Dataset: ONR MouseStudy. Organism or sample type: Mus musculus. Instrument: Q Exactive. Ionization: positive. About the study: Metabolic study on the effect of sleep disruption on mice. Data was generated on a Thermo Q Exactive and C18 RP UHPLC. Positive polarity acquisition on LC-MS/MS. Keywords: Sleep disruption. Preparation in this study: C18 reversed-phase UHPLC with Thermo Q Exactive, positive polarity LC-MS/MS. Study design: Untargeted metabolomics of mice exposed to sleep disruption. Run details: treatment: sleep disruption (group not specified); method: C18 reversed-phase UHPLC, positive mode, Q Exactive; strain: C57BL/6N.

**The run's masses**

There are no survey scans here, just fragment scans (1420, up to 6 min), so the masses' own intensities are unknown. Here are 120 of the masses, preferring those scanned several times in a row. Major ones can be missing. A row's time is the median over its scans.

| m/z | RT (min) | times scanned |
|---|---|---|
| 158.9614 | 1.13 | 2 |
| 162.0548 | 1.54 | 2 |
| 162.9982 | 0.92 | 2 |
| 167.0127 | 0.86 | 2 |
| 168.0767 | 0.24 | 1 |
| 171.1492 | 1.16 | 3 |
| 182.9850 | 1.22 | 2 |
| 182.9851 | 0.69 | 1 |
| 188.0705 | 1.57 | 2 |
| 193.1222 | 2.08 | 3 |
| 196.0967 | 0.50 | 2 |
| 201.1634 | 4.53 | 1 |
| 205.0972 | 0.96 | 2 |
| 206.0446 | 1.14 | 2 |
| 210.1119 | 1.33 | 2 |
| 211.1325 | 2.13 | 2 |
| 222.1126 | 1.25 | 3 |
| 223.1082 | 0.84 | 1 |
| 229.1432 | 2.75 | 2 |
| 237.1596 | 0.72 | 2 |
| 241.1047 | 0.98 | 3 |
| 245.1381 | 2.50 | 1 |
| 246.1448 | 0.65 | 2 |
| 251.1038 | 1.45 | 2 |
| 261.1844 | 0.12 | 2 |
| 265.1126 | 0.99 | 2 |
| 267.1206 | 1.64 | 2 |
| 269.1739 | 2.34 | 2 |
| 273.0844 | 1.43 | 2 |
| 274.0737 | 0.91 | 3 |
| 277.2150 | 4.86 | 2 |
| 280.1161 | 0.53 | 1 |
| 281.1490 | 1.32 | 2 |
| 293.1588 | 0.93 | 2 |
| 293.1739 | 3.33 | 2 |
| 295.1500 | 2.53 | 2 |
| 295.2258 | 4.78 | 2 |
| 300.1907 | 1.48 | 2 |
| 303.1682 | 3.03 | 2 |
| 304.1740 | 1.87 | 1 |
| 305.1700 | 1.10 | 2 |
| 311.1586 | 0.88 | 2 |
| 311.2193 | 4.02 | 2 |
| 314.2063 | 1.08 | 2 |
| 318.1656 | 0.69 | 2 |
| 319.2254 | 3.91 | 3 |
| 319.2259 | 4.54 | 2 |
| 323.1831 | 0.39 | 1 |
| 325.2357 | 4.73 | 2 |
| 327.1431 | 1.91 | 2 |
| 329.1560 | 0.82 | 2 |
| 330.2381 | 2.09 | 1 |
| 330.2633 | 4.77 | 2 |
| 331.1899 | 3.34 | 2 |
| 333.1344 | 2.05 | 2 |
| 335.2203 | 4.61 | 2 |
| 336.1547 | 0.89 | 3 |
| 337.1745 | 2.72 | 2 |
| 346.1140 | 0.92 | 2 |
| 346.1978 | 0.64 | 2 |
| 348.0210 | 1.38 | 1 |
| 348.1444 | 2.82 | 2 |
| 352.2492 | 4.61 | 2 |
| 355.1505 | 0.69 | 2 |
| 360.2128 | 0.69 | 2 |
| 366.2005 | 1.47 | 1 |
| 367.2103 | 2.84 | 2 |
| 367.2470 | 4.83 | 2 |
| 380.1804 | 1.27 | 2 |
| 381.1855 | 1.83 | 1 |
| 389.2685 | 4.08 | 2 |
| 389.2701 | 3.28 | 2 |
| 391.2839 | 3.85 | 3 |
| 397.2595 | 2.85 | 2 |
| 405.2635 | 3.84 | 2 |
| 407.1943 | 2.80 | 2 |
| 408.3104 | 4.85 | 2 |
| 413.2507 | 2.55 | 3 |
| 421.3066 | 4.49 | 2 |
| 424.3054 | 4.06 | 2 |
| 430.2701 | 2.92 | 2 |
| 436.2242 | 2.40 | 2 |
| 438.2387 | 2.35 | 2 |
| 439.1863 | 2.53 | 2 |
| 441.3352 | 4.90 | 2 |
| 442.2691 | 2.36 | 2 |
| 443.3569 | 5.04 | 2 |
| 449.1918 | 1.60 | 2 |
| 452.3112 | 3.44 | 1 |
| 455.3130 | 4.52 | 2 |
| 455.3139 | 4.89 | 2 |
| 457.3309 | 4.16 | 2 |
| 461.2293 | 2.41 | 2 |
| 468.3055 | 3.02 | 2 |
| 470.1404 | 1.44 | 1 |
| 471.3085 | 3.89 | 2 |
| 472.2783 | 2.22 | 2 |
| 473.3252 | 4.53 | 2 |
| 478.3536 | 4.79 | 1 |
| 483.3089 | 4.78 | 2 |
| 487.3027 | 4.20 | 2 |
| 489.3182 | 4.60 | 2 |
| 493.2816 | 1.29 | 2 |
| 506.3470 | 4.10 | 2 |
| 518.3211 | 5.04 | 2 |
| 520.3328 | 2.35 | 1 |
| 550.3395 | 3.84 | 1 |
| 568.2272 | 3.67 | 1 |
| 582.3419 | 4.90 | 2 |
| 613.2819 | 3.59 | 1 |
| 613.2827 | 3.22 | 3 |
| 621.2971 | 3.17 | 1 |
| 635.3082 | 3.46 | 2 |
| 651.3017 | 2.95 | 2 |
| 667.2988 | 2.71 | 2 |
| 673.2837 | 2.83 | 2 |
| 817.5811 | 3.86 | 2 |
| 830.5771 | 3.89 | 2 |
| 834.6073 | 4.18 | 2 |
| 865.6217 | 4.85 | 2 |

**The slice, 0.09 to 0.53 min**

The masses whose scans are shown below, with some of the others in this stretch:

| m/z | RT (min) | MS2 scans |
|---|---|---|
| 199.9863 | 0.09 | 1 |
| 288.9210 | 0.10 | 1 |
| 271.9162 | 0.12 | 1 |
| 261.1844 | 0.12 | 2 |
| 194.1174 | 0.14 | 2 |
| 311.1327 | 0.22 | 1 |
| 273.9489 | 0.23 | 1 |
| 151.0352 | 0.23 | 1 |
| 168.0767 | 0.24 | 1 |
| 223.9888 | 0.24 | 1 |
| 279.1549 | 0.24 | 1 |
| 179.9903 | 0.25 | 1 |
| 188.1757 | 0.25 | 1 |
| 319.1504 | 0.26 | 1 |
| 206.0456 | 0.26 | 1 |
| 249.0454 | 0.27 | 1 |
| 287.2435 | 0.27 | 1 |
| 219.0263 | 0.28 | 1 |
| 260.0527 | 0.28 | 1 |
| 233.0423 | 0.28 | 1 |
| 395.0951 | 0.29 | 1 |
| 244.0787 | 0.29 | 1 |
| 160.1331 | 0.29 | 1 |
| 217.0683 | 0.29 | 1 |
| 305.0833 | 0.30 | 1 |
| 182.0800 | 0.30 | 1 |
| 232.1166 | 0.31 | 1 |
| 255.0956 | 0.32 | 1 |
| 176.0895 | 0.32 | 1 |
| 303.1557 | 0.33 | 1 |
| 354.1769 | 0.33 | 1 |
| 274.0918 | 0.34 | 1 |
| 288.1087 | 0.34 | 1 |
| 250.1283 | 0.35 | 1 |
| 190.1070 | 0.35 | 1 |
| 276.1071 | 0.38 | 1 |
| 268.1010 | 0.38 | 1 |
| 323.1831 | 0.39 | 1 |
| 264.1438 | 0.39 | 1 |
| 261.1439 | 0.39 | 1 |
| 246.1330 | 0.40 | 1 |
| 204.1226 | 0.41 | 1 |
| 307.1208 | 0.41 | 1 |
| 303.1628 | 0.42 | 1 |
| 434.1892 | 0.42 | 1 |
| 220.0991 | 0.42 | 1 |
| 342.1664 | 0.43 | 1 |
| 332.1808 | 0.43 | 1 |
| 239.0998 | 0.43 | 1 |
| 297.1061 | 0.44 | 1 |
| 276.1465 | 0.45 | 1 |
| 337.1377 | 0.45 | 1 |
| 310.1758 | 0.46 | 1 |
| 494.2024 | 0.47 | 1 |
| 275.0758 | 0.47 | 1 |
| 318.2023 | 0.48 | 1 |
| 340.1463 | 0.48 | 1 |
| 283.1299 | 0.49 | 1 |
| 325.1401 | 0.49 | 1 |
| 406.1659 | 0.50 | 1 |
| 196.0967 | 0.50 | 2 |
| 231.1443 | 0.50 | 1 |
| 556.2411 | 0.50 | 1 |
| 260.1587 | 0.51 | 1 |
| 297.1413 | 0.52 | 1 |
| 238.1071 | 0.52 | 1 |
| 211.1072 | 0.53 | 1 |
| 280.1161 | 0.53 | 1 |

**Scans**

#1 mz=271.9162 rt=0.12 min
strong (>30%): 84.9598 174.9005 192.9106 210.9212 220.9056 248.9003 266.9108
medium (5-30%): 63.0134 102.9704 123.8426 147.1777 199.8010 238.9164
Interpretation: Reads as inorganic or metal-containing ion. Estimated probability 0.80.

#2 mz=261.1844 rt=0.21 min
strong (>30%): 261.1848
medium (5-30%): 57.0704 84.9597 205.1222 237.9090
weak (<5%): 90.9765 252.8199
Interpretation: Ion formula probably C17H25O2+. A better scan would help confirm this. Estimated probability 0.69.
Assigned peaks: 261.1848: precursor; 205.1222: C13H17O2+; 57.0704: C4H9+

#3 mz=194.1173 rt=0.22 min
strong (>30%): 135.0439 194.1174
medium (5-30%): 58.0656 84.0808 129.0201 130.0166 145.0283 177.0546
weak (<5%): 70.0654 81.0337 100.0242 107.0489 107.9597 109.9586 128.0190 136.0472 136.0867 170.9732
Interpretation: Likely formula C11H15NO2 ([M+H]+, ion C11H16NO2+). Estimated probability 0.83.
Assigned peaks: 194.1174: precursor; 135.0439: C8H7O2+; 107.0489: C7H7O+; 84.0808: C5H10N+; 81.0337: C5H5O+; 70.0654: C4H8N+; 58.0656: C3H8N+

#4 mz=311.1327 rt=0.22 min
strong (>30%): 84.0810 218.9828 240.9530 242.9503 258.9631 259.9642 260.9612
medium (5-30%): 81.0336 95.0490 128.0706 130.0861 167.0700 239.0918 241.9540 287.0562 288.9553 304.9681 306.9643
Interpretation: Fragments with one fitting formula: 84.0810 C5H10N+. Often a marker: 84.0810 (lysine or pipecolate immonium); isomers are possible. No formula scored well. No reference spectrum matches.

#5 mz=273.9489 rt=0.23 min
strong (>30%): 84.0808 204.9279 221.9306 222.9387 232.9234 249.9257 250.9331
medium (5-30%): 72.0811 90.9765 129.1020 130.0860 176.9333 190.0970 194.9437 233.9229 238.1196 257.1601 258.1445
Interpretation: Reads as inorganic or metal-containing ion. Estimated probability 0.80.

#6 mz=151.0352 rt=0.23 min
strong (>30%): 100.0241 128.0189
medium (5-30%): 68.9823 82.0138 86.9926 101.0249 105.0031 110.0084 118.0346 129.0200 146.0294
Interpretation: Reads as magnesium adduct ion (MgC5H7N2O2+). Estimated probability 0.79.

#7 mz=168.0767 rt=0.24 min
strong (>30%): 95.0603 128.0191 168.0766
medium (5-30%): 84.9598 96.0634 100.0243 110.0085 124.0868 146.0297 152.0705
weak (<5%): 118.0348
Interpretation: [M+H]+ of C7H9N3O2, probably Spinacine, O=C(O)C1Cc2[nH]cnc2CN1. Estimated probability 0.83. Likely class: Carboxylic acids and derivatives.
Structure candidates for C7H9N3O2 [M+H]+, most likely first: Spinacine, O=C(O)C1Cc2[nH]cnc2CN1 (83%); something else (17%)
Assigned peaks: 168.0766: precursor; 124.0868: C6H10N3+; 95.0603: C5H7N2+

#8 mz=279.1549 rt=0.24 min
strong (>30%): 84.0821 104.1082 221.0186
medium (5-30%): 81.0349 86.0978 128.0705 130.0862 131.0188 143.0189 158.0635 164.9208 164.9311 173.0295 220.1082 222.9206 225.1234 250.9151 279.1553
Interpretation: The ion is C11H23N2O6+. A better scan would help confirm this.

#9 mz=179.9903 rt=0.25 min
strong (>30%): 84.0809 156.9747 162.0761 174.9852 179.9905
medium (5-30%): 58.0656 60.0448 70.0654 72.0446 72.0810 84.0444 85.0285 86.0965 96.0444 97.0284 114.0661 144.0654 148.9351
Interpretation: Ion formula probably C5H3NNaO5+. Possibly formed in the source. Much of the strong signal is not assigned to this ion.

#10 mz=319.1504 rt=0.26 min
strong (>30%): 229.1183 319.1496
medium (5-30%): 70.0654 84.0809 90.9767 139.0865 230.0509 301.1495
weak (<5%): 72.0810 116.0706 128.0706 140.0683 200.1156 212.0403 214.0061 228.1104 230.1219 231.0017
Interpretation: Ion formula probably C13H23N2O7+. A better scan would help confirm this. Estimated probability 0.61.
Assigned peaks: 319.1496: precursor; 229.1183: C10H17N2O4+; 228.1104: C10H16N2O4+•; 139.0865: C7H11N2O+; 128.0706: C6H10NO2+; 116.0706: C5H10NO2+; 84.0809: C5H10N+; 72.0810: C4H10N+; 70.0654: C4H8N+

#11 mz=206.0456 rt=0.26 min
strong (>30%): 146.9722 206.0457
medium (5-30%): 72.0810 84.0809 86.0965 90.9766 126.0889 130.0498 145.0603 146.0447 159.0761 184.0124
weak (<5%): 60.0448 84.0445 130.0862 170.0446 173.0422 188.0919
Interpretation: Likely formula C5H13NO4S ([M+Na]+, ion C5H13NNaO4S+). Estimated probability 0.76.
Structure candidates for C5H13NO4S [M+Na]+, most likely first: choline sulfate, C[N+](C)(C)CCOS(=O)(=O)[O-] (46%); something else (54%)
Assigned peaks: 206.0457: precursor; 146.9722: C2H4NaO4S+; 130.0498: C5H8NO3+; 126.0889: C5H13NNaO+; 86.0965: C5H12N+; 84.0809: C5H10N+; 84.0445: C4H6NO+; 72.0810: C4H10N+; 60.0448: C2H6NO+

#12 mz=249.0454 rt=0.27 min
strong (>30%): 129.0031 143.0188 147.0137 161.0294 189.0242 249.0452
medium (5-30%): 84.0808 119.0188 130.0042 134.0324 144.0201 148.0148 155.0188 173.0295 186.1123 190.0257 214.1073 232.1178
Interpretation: Losses from the precursor: C2H4O2 to 189.0242. No formula scored well. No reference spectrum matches.

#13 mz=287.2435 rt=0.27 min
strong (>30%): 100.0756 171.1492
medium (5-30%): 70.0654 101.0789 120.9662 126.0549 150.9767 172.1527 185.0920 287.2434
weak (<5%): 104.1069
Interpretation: [M+H]+ of C14H30N4O2, probably N1,N12-Diacetylspermine, CC(=O)NCCCNCCCCNCCCNC(C)=O. Estimated probability 0.71. Likely class: Carboximidic acids and derivatives.
Structure candidates for C14H30N4O2 [M+H]+, most likely first: N1,N12-Diacetylspermine, CC(=O)NCCCNCCCCNCCCNC(C)=O (71%); something else (29%)
Assigned peaks: 287.2434: precursor; 171.1492: C9H19N2O+; 126.0549: C6H8NO2+; 104.1069: C5H14NO+; 100.0756: C5H10NO+; 70.0654: C4H8N+

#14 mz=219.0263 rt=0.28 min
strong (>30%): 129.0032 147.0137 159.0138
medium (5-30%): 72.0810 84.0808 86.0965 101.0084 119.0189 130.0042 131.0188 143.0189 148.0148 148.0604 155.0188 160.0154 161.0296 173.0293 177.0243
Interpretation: No formula scored well. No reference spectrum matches.

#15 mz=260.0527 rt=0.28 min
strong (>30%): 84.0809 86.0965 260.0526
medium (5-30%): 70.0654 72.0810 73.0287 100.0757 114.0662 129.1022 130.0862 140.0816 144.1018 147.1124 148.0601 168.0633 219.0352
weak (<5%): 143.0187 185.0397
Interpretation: Ion formula probably C8H15KNO6+. Another ion of the same compound would help confirm this. Estimated probability 0.63.
Assigned peaks: 260.0526: precursor; 148.0601: C5H10NO4+; 130.0862: C6H12NO2+; 100.0757: C5H10NO+; 86.0965: C5H12N+; 84.0809: C5H10N+; 73.0287: C3H5O2+; 72.0810: C4H10N+; 70.0654: C4H8N+

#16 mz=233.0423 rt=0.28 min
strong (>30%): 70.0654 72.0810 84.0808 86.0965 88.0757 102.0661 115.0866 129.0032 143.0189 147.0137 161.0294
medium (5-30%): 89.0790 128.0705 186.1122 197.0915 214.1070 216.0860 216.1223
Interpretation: Fragments with one fitting formula: 88.0757 C4H10NO+, 84.0808 C5H10N+, 72.0810 C4H10N+, 70.0654 C4H8N+. Often a marker: 84.0808 (lysine or pipecolate immonium), 70.0654 (proline immonium); isomers are possible. No formula scored well. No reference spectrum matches.

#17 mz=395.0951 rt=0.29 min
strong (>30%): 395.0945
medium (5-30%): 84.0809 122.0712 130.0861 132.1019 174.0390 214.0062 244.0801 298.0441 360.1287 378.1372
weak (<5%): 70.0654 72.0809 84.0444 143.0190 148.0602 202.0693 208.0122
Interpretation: Fragments with one fitting formula: 84.0809 C5H10N+, 84.0444 C4H6NO+, 72.0809 C4H10N+, 70.0654 C4H8N+. Often a marker: 84.0809 (lysine or pipecolate immonium), 84.0444 (glutamate or glutamine fragment), 70.0654 (proline immonium); isomers are possible. No formula scored well. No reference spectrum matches.

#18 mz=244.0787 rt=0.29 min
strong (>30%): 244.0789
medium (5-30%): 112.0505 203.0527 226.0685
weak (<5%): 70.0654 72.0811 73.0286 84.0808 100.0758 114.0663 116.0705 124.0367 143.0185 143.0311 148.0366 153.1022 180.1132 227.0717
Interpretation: [M+Na]+ of C8H15NO6; a weak lead is N-acetylglucosamine, CC(=O)NC1C(O)OC(CO)C(O)C1O or something close to it. Estimated probability 0.54. Likely class: Organooxygen compounds.
Structure candidates for C8H15NO6 [M+Na]+, most likely first: N-acetylglucosamine, CC(=O)NC1C(O)OC(CO)C(O)C1O (36%); N-Acetyl-D-Mannosamine, CC(=O)NC(C=O)C(O)C(O)C(O)CO (12%); something else (52%)
Assigned peaks: 244.0789: precursor; 226.0685: C8H13NNaO5+; 203.0527: C6H12NaO6+; 143.0311: C4H8NaO4+; 124.0367: C4H7NNaO2+; 116.0705: C5H10NO2+; 100.0758: C5H10NO+; 84.0808: C5H10N+; 73.0286: C3H5O2+; 72.0811: C4H10N+; 70.0654: C4H8N+

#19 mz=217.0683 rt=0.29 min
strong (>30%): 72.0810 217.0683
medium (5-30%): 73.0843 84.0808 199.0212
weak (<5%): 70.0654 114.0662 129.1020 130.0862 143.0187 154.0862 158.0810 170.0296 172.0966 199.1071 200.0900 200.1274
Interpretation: Fragments with one fitting formula: 70.0654 C4H8N+. No formula scored well. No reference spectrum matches.

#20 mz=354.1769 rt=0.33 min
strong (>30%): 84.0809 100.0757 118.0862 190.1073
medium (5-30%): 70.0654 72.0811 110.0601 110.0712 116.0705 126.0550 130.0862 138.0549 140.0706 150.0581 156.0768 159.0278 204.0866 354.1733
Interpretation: Fragments with one fitting formula: 118.0862 C5H12NO2+, 116.0705 C5H10NO2+, 84.0809 C5H10N+, 72.0811 C4H10N+, 70.0654 C4H8N+. Often a marker: 84.0809 (lysine or pipecolate immonium); isomers are possible. Ranked ion formulas (unconfirmed): C14H28NO9+ 0.13. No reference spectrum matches.

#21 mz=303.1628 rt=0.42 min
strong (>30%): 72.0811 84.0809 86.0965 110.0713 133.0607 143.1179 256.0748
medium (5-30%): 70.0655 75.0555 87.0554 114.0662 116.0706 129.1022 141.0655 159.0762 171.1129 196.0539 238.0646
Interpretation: Fragments with one fitting formula: 116.0706 C5H10NO2+, 87.0554 C3H7N2O+, 86.0965 C5H12N+, 84.0809 C5H10N+, 75.0555 C2H7N2O+, 72.0811 C4H10N+, 70.0655 C4H8N+. Often a marker: 86.0965 (leucine or isoleucine immonium), 84.0809 (lysine or pipecolate immonium), 70.0655 (proline immonium); isomers are possible. No formula scored well. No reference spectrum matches.

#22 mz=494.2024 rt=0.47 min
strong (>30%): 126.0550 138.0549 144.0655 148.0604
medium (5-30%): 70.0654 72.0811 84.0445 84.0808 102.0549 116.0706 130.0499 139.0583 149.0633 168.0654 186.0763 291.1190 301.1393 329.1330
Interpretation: Fragments with one fitting formula: 144.0655 C6H10NO3+, 130.0499 C5H8NO3+, 116.0706 C5H10NO2+, 102.0549 C4H8NO2+, 84.0808 C5H10N+, 84.0445 C4H6NO+, 72.0811 C4H10N+, 70.0654 C4H8N+. Often a marker: 84.0445 (glutamate or glutamine fragment); isomers are possible. No formula scored well. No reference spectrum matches.

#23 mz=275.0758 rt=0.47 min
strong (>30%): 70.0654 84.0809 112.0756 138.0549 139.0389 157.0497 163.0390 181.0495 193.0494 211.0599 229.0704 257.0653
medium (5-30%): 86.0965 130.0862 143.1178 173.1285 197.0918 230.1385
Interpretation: Likely formula C10H12N4O4 ([M+Na]+, ion C10H12N4NaO4+). A better scan would help confirm this. Estimated probability 0.81.
Structure candidates for C10H12N4O4 [M+Na]+, most likely first: Deoxyinosine, O=c1[nH]cnc2c1ncn2C1CC(O)C(CO)O1 (23%); something else (77%)
Assigned peaks: 257.0653: C10H10N4NaO3+; 229.0704: C9H10N4NaO2+; 211.0599: C9H8N4NaO+; 157.0497: C7H9O4+; 139.0389: C7H7O3+; 138.0549: C7H8NO2+; 112.0756: C6H10NO+; 84.0809: C5H10N+; 70.0654: C4H8N+

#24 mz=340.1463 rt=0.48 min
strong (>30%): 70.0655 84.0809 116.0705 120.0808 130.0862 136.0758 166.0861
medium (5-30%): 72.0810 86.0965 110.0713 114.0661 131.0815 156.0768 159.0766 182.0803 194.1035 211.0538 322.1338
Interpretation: Fragments with one fitting formula: 136.0758 C8H10NO+, 131.0815 C5H11N2O2+, 120.0808 C8H10N+, 116.0705 C5H10NO2+, 86.0965 C5H12N+, 84.0809 C5H10N+, 72.0810 C4H10N+, 70.0655 C4H8N+. Often a marker: 136.0758 (tyrosine immonium), 120.0808 (phenylalanine immonium), 86.0965 (leucine or isoleucine immonium); isomers are possible. No formula scored well. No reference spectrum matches.

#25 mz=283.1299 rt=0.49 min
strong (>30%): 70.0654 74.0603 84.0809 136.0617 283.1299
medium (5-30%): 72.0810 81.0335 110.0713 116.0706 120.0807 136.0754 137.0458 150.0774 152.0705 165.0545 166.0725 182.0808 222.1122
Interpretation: The ion is C13H19N2O5+. Estimated probability 0.92. Likely class: Carboxylic acids and derivatives.
Assigned peaks: 283.1299: precursor; 222.1122: C12H16NO3+; 182.0808: C9H12NO3+; 165.0545: C9H9O3+; 152.0705: C8H10NO2+; 136.0754: C8H10NO+; 120.0807: C8H10N+; 116.0706: C5H10NO2+; 84.0809: C5H10N+; 81.0335: C5H5O+; 74.0603: C3H8NO+; 72.0810: C4H10N+; 70.0654: C4H8N+

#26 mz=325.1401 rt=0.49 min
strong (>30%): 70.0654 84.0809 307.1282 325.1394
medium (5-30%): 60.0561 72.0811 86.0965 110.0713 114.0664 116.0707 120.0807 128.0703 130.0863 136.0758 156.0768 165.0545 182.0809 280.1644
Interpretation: Likely formula C15H20N2O6 ([M+H]+, ion C15H21N2O6+). A better scan would help confirm this. Estimated probability 0.75.
Assigned peaks: 325.1394: precursor; 307.1282: C15H19N2O5+; 182.0809: C9H12NO3+; 165.0545: C9H9O3+; 136.0758: C8H10NO+; 130.0863: C6H12NO2+; 128.0703: C6H10NO2+; 120.0807: C8H10N+; 116.0707: C5H10NO2+; 86.0965: C5H12N+; 84.0809: C5H10N+; 72.0811: C4H10N+; 70.0654: C4H8N+

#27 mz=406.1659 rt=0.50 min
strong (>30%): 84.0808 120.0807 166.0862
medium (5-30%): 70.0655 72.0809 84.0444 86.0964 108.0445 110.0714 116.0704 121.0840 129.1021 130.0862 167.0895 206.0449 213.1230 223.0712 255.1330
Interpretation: Fragments with one fitting formula: 120.0807 C8H10N+, 116.0704 C5H10NO2+, 86.0964 C5H12N+, 84.0808 C5H10N+, 84.0444 C4H6NO+, 72.0809 C4H10N+, 70.0655 C4H8N+. Often a marker: 120.0807 (phenylalanine immonium), 84.0808 (lysine or pipecolate immonium), 70.0655 (proline immonium); isomers are possible. No formula scored well. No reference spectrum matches.

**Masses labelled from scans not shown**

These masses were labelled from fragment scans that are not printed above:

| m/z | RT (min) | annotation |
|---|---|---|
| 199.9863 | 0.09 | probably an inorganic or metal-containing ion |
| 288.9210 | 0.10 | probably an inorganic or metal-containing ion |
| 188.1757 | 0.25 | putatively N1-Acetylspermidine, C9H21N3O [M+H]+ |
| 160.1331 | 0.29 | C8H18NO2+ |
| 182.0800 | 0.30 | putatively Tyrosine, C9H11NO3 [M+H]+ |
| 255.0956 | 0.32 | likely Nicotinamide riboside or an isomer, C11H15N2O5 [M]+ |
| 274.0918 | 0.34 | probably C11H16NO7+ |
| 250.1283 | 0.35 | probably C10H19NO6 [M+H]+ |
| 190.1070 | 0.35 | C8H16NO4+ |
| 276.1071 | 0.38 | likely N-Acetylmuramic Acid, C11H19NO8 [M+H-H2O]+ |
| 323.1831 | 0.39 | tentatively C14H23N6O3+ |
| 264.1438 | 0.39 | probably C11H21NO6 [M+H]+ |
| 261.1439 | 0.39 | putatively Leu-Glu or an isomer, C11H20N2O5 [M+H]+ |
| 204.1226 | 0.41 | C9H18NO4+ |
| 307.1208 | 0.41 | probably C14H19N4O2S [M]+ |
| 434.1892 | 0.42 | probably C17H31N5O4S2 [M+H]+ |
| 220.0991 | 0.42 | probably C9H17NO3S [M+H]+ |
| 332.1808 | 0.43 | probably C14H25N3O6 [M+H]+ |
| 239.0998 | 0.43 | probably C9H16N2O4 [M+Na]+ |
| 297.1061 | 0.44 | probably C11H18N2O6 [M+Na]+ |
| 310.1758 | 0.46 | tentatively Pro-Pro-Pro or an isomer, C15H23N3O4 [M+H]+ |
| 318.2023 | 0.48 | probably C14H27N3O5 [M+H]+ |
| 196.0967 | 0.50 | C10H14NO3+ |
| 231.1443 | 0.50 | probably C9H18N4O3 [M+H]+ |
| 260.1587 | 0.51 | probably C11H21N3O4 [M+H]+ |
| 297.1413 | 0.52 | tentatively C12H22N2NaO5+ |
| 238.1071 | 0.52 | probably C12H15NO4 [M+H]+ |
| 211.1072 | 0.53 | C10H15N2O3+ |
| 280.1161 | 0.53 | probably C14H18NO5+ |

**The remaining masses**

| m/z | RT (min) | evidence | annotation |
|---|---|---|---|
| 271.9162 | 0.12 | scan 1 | probably an inorganic or metal-containing ion |
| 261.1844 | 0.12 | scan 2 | tentatively C17H25O2+ |
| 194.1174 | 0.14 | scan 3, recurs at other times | probably C11H15NO2 [M+H]+ (perhaps background, or a peak's tail) |
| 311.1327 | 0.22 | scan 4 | unlabelled |
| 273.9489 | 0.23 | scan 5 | probably an inorganic or metal-containing ion |
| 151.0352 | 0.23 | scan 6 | probably a magnesium adduct ion |
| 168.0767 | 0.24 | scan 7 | likely Spinacine, C7H9N3O2 [M+H]+ |
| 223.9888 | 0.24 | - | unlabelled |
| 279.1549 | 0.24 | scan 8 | probably C11H23N2O6+ |
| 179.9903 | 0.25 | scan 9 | tentatively C5H3NNaO5+ (the spectrum may be mixed) |
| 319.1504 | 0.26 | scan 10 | tentatively C13H23N2O7+ |
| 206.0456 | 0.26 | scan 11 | probably C5H13NO4S [M+Na]+ |
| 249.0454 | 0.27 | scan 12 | unlabelled |
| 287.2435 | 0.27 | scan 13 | likely N1,N12-Diacetylspermine, C14H30N4O2 [M+H]+ |
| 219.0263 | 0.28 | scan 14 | unlabelled |
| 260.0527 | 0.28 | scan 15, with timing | probably [M+K]+ of the molecule that gives 244.0787 (tentatively N-acetylglucosamine or an isomer) |
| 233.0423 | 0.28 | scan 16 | unlabelled |
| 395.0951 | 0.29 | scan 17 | unlabelled |
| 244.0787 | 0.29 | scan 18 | tentatively N-acetylglucosamine or an isomer, C8H15NO6 [M+Na]+ |
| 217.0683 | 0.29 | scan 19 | unlabelled |
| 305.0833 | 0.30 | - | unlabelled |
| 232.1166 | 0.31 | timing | probably [M+H-H2O]+ of the molecule that gives 250.1283 (C10H19NO6) |
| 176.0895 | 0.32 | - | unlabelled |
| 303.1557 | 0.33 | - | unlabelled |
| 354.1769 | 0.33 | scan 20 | unlabelled |
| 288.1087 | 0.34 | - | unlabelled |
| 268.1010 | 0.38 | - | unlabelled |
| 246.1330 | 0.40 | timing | probably [M+H-H2O]+ of the molecule that gives 264.1438 (C11H21NO6) |
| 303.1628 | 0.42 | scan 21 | unlabelled |
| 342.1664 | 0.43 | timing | probably [M+NH4]+ of the molecule that gives 325.1401 (C15H20N2O6) |
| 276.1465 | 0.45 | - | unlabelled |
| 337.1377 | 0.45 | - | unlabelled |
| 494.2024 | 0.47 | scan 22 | unlabelled |
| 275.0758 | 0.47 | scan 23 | probably C10H12N4O4 [M+Na]+ |
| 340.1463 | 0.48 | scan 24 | unlabelled |
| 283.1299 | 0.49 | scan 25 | C13H19N2O5+ |
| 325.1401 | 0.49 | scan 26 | probably C15H20N2O6 [M+H]+ |
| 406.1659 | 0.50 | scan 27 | unlabelled |
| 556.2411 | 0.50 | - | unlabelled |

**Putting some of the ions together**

- At 0.29 min, 2 masses probably come from one molecule, tentatively N-acetylglucosamine or an isomer (C8H15NO6): 244.0787 [M+Na]+ and 260.0527 [M+K]+.
- At 0.35 min, 2 masses probably come from one molecule, C10H19NO6: 250.1283 [M+H]+ and 232.1166 [M+H-H2O]+.
- At 0.39 min, 2 masses probably come from one molecule, C11H21NO6: 264.1438 [M+H]+ and 246.1330 [M+H-H2O]+.
- At 0.49 min, 2 masses probably come from one molecule, C15H20N2O6: 325.1401 [M+H]+ and 342.1664 [M+NH4]+.